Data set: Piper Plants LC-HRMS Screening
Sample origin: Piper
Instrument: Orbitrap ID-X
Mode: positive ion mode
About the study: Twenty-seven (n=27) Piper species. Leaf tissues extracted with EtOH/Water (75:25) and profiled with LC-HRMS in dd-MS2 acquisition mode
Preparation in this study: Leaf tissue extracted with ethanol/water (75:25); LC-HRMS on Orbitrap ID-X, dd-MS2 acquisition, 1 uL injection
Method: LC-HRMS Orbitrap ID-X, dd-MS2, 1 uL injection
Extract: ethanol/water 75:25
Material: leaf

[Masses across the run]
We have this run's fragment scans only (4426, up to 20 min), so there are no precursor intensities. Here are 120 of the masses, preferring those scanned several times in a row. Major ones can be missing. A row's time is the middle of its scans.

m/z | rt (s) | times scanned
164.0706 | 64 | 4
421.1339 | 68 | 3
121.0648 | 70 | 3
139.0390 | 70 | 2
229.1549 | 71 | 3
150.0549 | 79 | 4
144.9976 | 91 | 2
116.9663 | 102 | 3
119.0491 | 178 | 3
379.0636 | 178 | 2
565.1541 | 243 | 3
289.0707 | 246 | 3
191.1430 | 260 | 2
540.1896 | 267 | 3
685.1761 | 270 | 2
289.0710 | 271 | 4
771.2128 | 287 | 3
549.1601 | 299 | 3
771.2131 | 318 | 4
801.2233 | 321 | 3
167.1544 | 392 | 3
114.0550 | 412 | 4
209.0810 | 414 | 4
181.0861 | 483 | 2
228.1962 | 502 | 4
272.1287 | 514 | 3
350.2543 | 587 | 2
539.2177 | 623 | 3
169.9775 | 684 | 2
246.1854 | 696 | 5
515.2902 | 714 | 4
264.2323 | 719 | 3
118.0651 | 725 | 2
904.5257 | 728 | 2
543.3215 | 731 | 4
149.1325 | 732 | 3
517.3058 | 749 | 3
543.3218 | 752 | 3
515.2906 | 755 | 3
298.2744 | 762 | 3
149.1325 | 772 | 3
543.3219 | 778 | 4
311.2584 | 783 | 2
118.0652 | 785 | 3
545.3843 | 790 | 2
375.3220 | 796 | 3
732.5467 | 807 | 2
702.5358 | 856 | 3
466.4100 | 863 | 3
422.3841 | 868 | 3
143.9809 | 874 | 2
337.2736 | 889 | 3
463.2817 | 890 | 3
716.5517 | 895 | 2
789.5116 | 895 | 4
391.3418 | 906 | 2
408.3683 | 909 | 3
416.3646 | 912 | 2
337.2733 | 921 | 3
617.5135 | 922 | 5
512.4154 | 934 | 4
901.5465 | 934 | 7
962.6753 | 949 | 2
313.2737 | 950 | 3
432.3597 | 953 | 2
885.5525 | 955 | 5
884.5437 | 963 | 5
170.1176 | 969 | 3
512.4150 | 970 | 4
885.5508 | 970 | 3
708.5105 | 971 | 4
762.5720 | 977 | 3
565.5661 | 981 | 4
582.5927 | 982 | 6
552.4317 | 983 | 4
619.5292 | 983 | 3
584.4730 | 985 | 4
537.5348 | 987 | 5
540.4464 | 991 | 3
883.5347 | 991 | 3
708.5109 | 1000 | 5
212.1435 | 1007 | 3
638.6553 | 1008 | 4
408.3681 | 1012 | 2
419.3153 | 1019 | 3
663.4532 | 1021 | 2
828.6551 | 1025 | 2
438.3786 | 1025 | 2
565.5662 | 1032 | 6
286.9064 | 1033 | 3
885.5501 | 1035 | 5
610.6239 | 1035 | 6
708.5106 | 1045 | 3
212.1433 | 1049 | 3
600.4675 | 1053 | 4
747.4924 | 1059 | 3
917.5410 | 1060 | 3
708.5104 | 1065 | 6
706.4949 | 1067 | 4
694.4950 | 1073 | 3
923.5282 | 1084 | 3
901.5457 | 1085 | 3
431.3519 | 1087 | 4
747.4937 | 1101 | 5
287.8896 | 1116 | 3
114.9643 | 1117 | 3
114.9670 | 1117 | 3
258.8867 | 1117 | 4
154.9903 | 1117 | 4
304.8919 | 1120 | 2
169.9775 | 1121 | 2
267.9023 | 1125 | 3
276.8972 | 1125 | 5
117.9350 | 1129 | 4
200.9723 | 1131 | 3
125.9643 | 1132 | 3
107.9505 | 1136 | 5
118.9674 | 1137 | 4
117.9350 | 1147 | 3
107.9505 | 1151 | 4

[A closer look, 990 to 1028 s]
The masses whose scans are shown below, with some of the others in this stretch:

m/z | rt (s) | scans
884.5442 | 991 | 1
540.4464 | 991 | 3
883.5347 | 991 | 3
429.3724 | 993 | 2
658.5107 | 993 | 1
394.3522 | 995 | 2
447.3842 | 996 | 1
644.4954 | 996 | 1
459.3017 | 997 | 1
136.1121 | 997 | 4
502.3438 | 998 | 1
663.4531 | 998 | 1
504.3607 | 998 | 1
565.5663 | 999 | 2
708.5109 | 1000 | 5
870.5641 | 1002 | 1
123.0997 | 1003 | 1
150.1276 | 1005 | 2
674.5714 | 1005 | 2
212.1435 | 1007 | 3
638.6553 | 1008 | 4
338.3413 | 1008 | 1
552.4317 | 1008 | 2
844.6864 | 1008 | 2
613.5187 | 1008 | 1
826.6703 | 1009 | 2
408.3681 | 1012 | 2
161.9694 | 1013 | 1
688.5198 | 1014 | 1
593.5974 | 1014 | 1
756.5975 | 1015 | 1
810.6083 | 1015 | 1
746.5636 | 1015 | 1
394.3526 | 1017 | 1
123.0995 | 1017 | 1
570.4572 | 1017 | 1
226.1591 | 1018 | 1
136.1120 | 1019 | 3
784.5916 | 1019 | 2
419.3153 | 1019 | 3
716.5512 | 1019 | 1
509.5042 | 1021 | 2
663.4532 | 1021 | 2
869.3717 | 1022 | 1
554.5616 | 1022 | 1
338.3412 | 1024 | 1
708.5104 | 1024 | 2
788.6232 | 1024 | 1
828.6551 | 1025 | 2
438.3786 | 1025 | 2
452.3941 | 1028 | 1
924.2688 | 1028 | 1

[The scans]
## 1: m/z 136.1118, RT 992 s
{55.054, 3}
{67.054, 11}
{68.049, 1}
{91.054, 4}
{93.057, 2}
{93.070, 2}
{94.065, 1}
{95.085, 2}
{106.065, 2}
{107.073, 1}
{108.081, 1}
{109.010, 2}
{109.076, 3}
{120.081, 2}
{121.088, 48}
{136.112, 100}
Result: Composition C9H14N+; not identified further. Estimated probability 1.00.
Fragment ions: 136.112 precursor | 121.088 C8H11N+• | 120.081 C8H10N+ (loss of CH4) | 95.085 C7H11+ (loss of C2H3N) | 93.070 C7H9+ (loss of C2H5N) | 91.054 C7H7+ (loss of C2H7N) | 67.054 C5H7+ (loss of C4H7N) | 55.054 C4H7+ (loss of C5H7N)

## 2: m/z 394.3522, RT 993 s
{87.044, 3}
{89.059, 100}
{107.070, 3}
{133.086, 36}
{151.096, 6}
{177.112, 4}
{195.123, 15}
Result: Ion C21H48NO5+, likely [M+NH4]+ of C21H44O5; structure open. Estimated probability 0.97. Likely class: Organooxygen compounds.
Chance of each structure for C21H44O5 [M+NH4]+: 2-[2-[2-(2-tridecoxyethoxy)ethoxy]ethoxy]ethanol, CCCCCCCCCCCCCOCCOCCOCCOCCO: 0.13 | 2-[2-[2-(2-tridecan-7-yloxyethoxy)ethoxy]ethoxy]ethanol, CCCCCCC(CCCCCC)OCCOCCOCCOCCO: 0.06 | CCCCCCCCCCCC(C)OCCOCCOCCOCCO (in silico): 0.04 | other: 0.77
Fragment ions: 195.123 C8H19O5+ (loss of C13H29N) | 151.096 C6H15O4+

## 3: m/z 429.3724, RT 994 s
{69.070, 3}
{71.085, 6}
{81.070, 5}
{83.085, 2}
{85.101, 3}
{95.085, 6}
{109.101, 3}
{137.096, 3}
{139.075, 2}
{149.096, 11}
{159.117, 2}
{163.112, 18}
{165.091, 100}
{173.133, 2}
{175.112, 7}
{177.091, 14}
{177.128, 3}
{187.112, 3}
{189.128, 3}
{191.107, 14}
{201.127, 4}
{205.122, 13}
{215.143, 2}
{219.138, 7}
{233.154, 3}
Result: Composition C29H49O2+; not identified further. Estimated probability 0.96. Likely class: Prenol lipids.
Fragment ions: 219.138 C14H19O2+ | 205.122 C13H17O2+ | 191.107 C12H15O2+ | 177.091 C11H13O2+ | 175.112 C12H15O+ | 165.091 C10H13O2+ | 163.112 C11H15O+ | 149.096 C10H13O+ | 95.085 C7H11+ | 81.070 C6H9+ | 71.085 C5H11+

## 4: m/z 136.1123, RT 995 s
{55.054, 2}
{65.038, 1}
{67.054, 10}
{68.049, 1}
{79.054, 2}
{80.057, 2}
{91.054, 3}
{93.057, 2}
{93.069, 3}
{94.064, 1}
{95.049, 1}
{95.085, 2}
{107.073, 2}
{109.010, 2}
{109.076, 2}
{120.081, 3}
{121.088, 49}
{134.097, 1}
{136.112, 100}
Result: Composition C9H14N+; not identified further. Estimated probability 1.00.
Fragment ions: 136.112 precursor | 121.088 C8H11N+• | 120.081 C8H10N+ (loss of CH4) | 93.069 C7H9+ (loss of C2H5N) | 91.054 C7H7+ (loss of C2H7N) | 67.054 C5H7+ (loss of C4H7N)

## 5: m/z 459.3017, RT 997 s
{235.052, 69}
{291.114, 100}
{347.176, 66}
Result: Ion C28H44O3P+, likely [M+H]+ of C28H43O3P; structure open. Estimated probability 0.90. Likely class: Benzene and substituted derivatives.
Chance of each structure for C28H43O3P [M+H]+: bis(2,4-ditert-butylphenyl) hydrogen phosphite, CC(C)(C)c1ccc(OP(O)Oc2ccc(C(C)(C)C)cc2C(C)(C)C)c(C(C)(C)C)c1: 0.49 | bis(3,5-ditert-butylphenyl) hydrogen phosphite, CC(C)(C)c1cc(OP(O)Oc2cc(C(C)(C)C)cc(C(C)(C)C)c2)cc(C(C)(C)C)c1: 0.03 | bis(3,4-ditert-butylphenyl) hydrogen phosphite, CC(C)(C)c1ccc(OP(O)Oc2ccc(C(C)(C)C)c(C(C)(C)C)c2)cc1C(C)(C)C: 0.03 | other: 0.45
Fragment ions: 347.176 C20H28O3P+ (loss of C8H16) | 291.114 C16H20O3P+ (loss of C12H24) | 235.052 C12H12O3P+

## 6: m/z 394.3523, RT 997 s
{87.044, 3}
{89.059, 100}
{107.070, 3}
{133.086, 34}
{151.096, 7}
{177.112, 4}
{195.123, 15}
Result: Ion C21H48NO5+, likely [M+NH4]+ of C21H44O5; structure open. Estimated probability 0.97. Likely class: Organooxygen compounds.
Chance of each structure for C21H44O5 [M+NH4]+: 2-[2-[2-(2-tridecoxyethoxy)ethoxy]ethoxy]ethanol, CCCCCCCCCCCCCOCCOCCOCCOCCO: 0.13 | 2-[2-[2-(2-tridecan-7-yloxyethoxy)ethoxy]ethoxy]ethanol, CCCCCCC(CCCCCC)OCCOCCOCCOCCO: 0.06 | CCCCCCCCCCCC(C)OCCOCCOCCOCCO (in silico): 0.04 | other: 0.77
Fragment ions: 195.123 C8H19O5+ (loss of C13H29N) | 151.096 C6H15O4+

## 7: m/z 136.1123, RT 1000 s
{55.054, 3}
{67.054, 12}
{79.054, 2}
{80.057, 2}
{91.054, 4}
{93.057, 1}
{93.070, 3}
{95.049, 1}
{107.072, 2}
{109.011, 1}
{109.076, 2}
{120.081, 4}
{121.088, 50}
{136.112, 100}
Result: Composition C9H14N+; not identified further. Estimated probability 1.00.
Fragment ions: 136.112 precursor | 121.088 C8H11N+• | 120.081 C8H10N+ (loss of CH4) | 93.070 C7H9+ (loss of C2H5N) | 91.054 C7H7+ (loss of C2H7N) | 79.054 C6H7+ (loss of C3H7N) | 67.054 C5H7+ (loss of C4H7N) | 55.054 C4H7+ (loss of C5H7N)

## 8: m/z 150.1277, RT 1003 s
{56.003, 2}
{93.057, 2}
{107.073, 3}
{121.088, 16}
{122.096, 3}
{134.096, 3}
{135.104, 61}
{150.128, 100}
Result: Composition C10H16N+; not identified further. Estimated probability 1.00.
Fragment ions: 150.128 precursor | 135.104 C9H13N+• | 134.096 C9H12N+ (loss of CH4) | 122.096 C8H12N+ (loss of C2H4) | 121.088 C8H11N+•

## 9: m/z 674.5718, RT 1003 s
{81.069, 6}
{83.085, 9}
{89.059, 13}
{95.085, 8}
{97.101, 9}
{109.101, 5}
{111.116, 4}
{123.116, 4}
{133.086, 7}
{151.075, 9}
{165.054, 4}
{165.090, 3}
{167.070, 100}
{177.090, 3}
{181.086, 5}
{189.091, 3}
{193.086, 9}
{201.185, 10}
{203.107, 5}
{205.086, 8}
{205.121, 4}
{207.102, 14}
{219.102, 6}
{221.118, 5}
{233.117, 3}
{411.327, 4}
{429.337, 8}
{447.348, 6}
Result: Best ion formula, uncertain: C42H76NO5+. Estimated probability 0.69.
Fragment ions: 429.337 C28H45O3+ | 221.118 C13H17O3+ | 219.102 C13H15O3+ | 207.102 C12H15O3+ | 205.086 C12H13O3+ | 203.107 C13H15O2+ | 201.185 C12H25O2+ | 193.086 C11H13O3+ | 181.086 C10H13O3+ | 167.070 C9H11O3+ | 151.075 C9H11O2+ | 123.116 C9H15+ | 109.101 C8H13+ | 97.101 C7H13+ | 95.085 C7H11+ | 83.085 C6H11+ | 81.069 C6H9+

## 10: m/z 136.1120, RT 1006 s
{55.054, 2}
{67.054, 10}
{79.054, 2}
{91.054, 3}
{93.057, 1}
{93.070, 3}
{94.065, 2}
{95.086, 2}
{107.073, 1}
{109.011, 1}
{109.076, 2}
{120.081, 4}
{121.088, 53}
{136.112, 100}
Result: Composition C9H14N+; not identified further. Estimated probability 1.00.
Fragment ions: 136.112 precursor | 121.088 C8H11N+• | 120.081 C8H10N+ (loss of CH4) | 93.070 C7H9+ (loss of C2H5N) | 91.054 C7H7+ (loss of C2H7N) | 67.054 C5H7+ (loss of C4H7N)

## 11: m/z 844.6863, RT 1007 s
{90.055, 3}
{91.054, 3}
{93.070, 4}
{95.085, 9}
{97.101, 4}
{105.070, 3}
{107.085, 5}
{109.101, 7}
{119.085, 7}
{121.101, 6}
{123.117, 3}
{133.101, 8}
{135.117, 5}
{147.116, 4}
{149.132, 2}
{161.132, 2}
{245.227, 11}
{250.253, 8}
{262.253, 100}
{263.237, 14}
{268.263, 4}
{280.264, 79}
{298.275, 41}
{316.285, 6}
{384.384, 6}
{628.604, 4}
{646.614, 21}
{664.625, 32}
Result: Ion C48H94NO10+, likely [M+H]+ of C48H93NO10; structure open. Estimated probability 0.92.
Fragment ions: 664.625 C42H82NO4+ (loss of C6H12O6) | 646.614 C42H80NO3+ (loss of C6H14O7) | 384.384 C24H50NO2+ | 316.285 C18H38NO3+ | 280.264 C18H34NO+ | 268.263 C17H34NO+ | 263.237 C18H31O+ | 262.253 C18H32N+ | 250.253 C17H32N+ | 245.227 C18H29+ | 135.117 C10H15+ | 133.101 C10H13+ | 121.101 C9H13+ | 119.085 C9H11+ | 109.101 C8H13+ | 107.085 C8H11+ | 95.085 C7H11+ | 93.070 C7H9+

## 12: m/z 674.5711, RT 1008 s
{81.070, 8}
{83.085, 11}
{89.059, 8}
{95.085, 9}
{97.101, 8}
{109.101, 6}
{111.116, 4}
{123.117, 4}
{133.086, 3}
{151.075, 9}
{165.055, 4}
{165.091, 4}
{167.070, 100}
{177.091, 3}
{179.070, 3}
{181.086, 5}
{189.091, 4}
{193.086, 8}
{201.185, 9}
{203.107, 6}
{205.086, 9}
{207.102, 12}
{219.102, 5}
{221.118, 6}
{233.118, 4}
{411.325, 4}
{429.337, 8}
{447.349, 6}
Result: Best ion formula, uncertain: C42H76NO5+. Estimated probability 0.69.
Fragment ions: 221.118 C13H17O3+ | 219.102 C13H15O3+ | 207.102 C12H15O3+ | 205.086 C12H13O3+ | 203.107 C13H15O2+ | 201.185 C12H25O2+ | 193.086 C11H13O3+ | 181.086 C10H13O3+ | 167.070 C9H11O3+ | 165.055 C9H9O3+ | 151.075 C9H11O2+ | 123.117 C9H15+ | 111.116 C8H15+ | 109.101 C8H13+ | 97.101 C7H13+ | 95.085 C7H11+ | 83.085 C6H11+ | 81.070 C6H9+

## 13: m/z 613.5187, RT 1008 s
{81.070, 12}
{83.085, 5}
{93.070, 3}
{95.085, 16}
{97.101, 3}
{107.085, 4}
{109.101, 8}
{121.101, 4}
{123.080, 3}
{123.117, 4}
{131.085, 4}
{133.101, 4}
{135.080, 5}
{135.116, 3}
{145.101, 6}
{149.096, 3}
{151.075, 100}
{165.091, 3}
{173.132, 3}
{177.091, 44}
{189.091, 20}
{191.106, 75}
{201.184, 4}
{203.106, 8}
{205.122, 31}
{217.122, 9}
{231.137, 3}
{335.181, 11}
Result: Best ion formula, uncertain: C40H69O4+. Estimated probability 0.79.
Fragment ions: 217.122 C14H17O2+ | 205.122 C13H17O2+ | 203.106 C13H15O2+ | 201.184 C12H25O2+ | 191.106 C12H15O2+ | 189.091 C12H13O2+ | 177.091 C11H13O2+ | 151.075 C9H11O2+ | 145.101 C11H13+ | 135.080 C9H11O+ | 133.101 C10H13+ | 123.117 C9H15+ | 109.101 C8H13+ | 95.085 C7H11+ | 83.085 C6H11+ | 81.070 C6H9+

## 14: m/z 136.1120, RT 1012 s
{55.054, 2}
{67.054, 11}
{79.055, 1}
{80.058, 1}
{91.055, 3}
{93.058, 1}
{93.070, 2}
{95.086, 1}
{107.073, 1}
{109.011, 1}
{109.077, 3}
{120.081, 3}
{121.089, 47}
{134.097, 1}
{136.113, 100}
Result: Composition C9H14N+; not identified further. Estimated probability 1.00.
Fragment ions: 136.113 precursor | 121.089 C8H11N+• | 120.081 C8H10N+ (loss of CH4) | 93.070 C7H9+ (loss of C2H5N) | 91.055 C7H7+ (loss of C2H7N) | 67.054 C5H7+ (loss of C4H7N) | 55.054 C4H7+ (loss of C5H7N)

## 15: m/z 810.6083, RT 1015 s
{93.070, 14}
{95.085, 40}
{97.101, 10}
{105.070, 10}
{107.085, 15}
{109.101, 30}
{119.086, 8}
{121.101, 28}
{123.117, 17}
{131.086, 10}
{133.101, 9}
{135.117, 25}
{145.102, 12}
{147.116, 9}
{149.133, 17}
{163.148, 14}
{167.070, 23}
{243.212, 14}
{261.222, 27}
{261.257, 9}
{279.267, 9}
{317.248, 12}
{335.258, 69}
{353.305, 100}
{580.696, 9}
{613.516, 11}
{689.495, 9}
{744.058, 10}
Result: Best ion formula, uncertain: C44H85NNaO10+. Another ion of the same compound would help confirm this. Estimated probability 0.60.
Fragment ions: 613.516 C38H70NaO4+ (loss of C6H15NO6) | 353.305 C22H41O3+ | 335.258 C21H35O3+ | 279.267 C19H35O+ | 261.257 C19H33+ | 261.222 C18H29O+ | 167.070 C9H11O3+ | 163.148 C12H19+ | 149.133 C11H17+ | 147.116 C11H15+ | 135.117 C10H15+ | 133.101 C10H13+ | 131.086 C10H11+ | 123.117 C9H15+ | 121.101 C9H13+ | 119.086 C9H11+ | 109.101 C8H13+ | 107.085 C8H11+ | 105.070 C8H9+ | 97.101 C7H13+ | 95.085 C7H11+ | 93.070 C7H9+

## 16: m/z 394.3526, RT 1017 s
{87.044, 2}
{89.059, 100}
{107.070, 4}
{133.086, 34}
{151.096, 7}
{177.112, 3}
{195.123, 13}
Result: Ion C21H48NO5+, likely [M+NH4]+ of C21H44O5; structure open. Estimated probability 0.96. Likely class: Organooxygen compounds.
Chance of each structure for C21H44O5 [M+NH4]+: 2-[2-[2-(2-tridecoxyethoxy)ethoxy]ethoxy]ethanol, CCCCCCCCCCCCCOCCOCCOCCOCCO: 0.13 | 2-[2-[2-(2-tridecan-7-yloxyethoxy)ethoxy]ethoxy]ethanol, CCCCCCC(CCCCCC)OCCOCCOCCOCCO: 0.06 | CCCCCCCCCCCC(C)OCCOCCOCCOCCO (in silico): 0.04 | other: 0.77
Fragment ions: 195.123 C8H19O5+ (loss of C13H29N) | 151.096 C6H15O4+

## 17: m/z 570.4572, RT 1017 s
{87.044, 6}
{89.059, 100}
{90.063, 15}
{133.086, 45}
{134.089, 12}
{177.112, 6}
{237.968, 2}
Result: Ion C29H64NO9+, likely [M+NH4]+ of C29H60O9; structure open. Estimated probability 0.95. Likely class: Organooxygen compounds.
Chance of each structure for C29H60O9 [M+NH4]+: CCCCCCCCCCCC(C)OCCOCCOCCOCCOCCOCCOCCOCCO: 0.26 | CCCCCCCCCCCCCOCCOCCOCCOCCOCCOCCOCCOCCO: 0.14 | CCCCCCCCCCC(CC)OCCOCCOCCOCCOCCOCCOCCOCCO (in silico): 0.04 | CCCCCCC(CCCCCC)OCCOCCOCCOCCOCCOCCOCCOCCO (in silico): 0.03 | other: 0.53
Fragment ions: 177.112 C8H17O4+ | 133.086 C6H13O3+ | 89.059 C4H9O2+ | 87.044 C4H7O2+

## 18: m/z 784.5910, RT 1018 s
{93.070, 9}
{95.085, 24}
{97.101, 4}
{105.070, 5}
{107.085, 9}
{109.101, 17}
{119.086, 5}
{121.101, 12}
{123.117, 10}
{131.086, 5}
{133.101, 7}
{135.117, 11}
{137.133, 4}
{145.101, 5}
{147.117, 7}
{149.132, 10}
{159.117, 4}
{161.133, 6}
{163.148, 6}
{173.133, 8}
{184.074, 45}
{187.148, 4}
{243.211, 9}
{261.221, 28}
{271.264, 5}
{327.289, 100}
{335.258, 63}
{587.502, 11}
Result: MGDG 17:0_18:3, C44H78O10, [M+NH4]+; monogalactosyldiacylglycerol by its class-specific fragments.
Fragment ions: 587.502 C38H67O4+ (loss of C6H15NO6) | 335.258 C21H35O3+ | 327.289 C20H39O3+ | 261.221 C18H29O+ | 243.211 C18H27+ | 173.133 C13H17+ | 163.148 C12H19+ | 161.133 C12H17+ | 159.117 C12H15+ | 149.132 C11H17+ | 147.117 C11H15+ | 145.101 C11H13+ | 135.117 C10H15+ | 133.101 C10H13+ | 131.086 C10H11+ | 123.117 C9H15+ | 121.101 C9H13+ | 119.086 C9H11+ | 109.101 C8H13+ | 107.085 C8H11+ | 105.070 C8H9+ | 97.101 C7H13+ | 95.085 C7H11+ | 93.070 C7H9+

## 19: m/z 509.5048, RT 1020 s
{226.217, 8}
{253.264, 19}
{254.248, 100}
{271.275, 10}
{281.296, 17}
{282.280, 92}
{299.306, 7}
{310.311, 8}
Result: Ion C32H65N2O2+, likely [M+H]+ of C32H64N2O2; structure open. Estimated probability 0.94. Likely class: Fatty Acyls.
Chance of each structure for C32H64N2O2 [M+H]+: N-[2-(tetradecanoylamino)ethyl]hexadecanamide, CCCCCCCCCCCCCCCC(=O)NCCNC(=O)CCCCCCCCCCCCC: 0.50 | other: 0.50
Fragment ions: 254.248 C16H32NO+ | 253.264 C16H33N2+ | 226.217 C14H28NO+

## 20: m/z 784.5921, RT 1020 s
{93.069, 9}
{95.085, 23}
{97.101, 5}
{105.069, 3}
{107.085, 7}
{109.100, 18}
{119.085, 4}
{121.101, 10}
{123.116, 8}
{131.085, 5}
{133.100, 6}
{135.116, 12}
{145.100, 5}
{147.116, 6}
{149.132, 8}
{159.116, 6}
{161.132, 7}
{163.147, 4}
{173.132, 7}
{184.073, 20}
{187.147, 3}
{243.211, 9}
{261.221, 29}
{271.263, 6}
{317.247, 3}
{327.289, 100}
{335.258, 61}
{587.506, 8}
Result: The fragments point to monogalactosyldiacylglycerol: MGDG 17:0_18:3, C44H78O10, [M+NH4]+.
Fragment ions: 335.258 C21H35O3+ | 327.289 C20H39O3+ | 271.263 C17H35O2+ | 261.221 C18H29O+ | 243.211 C18H27+ | 173.132 C13H17+ | 163.147 C12H19+ | 161.132 C12H17+ | 159.116 C12H15+ | 149.132 C11H17+ | 147.116 C11H15+ | 145.100 C11H13+ | 135.116 C10H15+ | 133.100 C10H13+ | 131.085 C10H11+ | 123.116 C9H15+ | 121.101 C9H13+ | 119.085 C9H11+ | 109.100 C8H13+ | 107.085 C8H11+ | 97.101 C7H13+ | 95.085 C7H11+ | 93.069 C7H9+

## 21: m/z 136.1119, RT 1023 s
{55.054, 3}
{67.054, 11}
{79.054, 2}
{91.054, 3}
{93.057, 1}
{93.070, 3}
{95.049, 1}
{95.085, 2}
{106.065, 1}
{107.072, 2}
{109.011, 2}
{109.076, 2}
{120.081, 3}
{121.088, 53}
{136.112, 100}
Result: Composition C9H14N+; not identified further. Estimated probability 1.00.
Fragment ions: 136.112 precursor | 121.088 C8H11N+• | 120.081 C8H10N+ (loss of CH4) | 93.070 C7H9+ (loss of C2H5N) | 91.054 C7H7+ (loss of C2H7N) | 67.054 C5H7+ (loss of C4H7N) | 55.054 C4H7+ (loss of C5H7N)

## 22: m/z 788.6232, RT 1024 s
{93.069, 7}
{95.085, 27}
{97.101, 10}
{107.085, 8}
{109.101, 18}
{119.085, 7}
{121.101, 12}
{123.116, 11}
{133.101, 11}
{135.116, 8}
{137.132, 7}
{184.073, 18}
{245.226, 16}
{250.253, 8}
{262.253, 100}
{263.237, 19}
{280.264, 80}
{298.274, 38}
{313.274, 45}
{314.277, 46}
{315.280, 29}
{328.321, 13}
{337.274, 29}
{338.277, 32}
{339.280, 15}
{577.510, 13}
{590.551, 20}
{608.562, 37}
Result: Likely the lipid HexCer 38:1;O4 (C44H85NO10, [M+H]+). Estimated probability 0.72.
Fragment ions: 608.562 C38H74NO4+ (loss of C6H12O6) | 590.551 C38H72NO3+ (loss of C6H14O7) | 337.274 C21H37O3+ | 328.321 C20H42NO2+ | 313.274 C19H37O3+ | 298.274 C18H36NO2+ | 280.264 C18H34NO+ | 263.237 C18H31O+ | 262.253 C18H32N+ | 250.253 C17H32N+ | 245.226 C18H29+ | 137.132 C10H17+ | 135.116 C10H15+ | 133.101 C10H13+ | 123.116 C9H15+ | 121.101 C9H13+ | 119.085 C9H11+ | 109.101 C8H13+ | 107.085 C8H11+ | 97.101 C7H13+ | 95.085 C7H11+ | 93.069 C7H9+

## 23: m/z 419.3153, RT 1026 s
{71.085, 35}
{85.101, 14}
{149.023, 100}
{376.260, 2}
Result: C26H43O4+ fits the precursor's mass; [M+H]+ of C26H42O4. Structure not assigned.
Fragment ions: 149.023 C8H5O3+ | 85.101 C6H13+ | 71.085 C5H11+

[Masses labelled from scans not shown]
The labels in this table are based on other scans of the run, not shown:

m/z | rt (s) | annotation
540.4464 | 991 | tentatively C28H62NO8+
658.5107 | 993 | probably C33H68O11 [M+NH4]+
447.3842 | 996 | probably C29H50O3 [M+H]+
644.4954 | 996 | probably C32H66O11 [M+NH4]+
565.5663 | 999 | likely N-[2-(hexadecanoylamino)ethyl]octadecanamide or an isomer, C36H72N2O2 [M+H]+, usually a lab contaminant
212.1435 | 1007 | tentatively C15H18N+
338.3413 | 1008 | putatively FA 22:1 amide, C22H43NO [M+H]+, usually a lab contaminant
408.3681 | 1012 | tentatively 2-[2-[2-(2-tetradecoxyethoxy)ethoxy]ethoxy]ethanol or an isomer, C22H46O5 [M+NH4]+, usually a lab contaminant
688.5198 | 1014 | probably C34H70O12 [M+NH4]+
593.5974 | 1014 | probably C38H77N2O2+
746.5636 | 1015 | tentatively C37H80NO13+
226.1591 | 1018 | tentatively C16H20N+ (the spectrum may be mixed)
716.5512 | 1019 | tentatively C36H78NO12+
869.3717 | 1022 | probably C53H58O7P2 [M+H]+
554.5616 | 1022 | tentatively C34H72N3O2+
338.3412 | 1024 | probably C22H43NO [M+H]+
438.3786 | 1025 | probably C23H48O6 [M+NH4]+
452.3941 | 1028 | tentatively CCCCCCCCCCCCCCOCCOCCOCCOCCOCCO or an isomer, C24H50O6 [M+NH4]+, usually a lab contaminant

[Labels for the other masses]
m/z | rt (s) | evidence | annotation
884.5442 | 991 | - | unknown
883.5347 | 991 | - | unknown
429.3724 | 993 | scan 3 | C29H49O2+
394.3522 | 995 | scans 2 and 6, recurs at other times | probably C21H44O5 [M+NH4]+ (perhaps background, or a peak's tail)
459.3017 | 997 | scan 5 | probably C28H43O3P [M+H]+
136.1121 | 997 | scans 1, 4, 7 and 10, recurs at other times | C9H14N+ (perhaps background, or a peak's tail)
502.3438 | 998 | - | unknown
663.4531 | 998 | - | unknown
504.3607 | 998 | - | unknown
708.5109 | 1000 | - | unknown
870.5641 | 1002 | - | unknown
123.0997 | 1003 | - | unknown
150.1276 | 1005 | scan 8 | C10H16N+
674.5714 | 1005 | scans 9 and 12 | tentatively C42H76NO5+
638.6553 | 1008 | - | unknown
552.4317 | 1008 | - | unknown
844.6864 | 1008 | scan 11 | probably C48H93NO10 [M+H]+
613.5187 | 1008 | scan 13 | tentatively C40H69O4+
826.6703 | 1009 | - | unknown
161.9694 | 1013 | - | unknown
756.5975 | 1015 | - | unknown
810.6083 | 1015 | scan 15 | tentatively C44H85NNaO10+
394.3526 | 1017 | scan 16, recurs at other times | probably C21H44O5 [M+NH4]+ (perhaps background, or a peak's tail)
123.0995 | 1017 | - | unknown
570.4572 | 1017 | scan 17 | probably C29H60O9 [M+NH4]+
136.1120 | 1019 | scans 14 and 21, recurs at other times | C9H14N+ (perhaps background, or a peak's tail)
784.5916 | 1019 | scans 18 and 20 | MGDG 17:0_18:3, C44H78O10 [M+NH4]+
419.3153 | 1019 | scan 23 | probably C26H42O4 [M+H]+
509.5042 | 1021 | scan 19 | probably C32H64N2O2 [M+H]+
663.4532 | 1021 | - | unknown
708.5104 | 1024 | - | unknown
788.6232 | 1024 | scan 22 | likely HexCer 38:1;O4, C44H85NO10 [M+H]+
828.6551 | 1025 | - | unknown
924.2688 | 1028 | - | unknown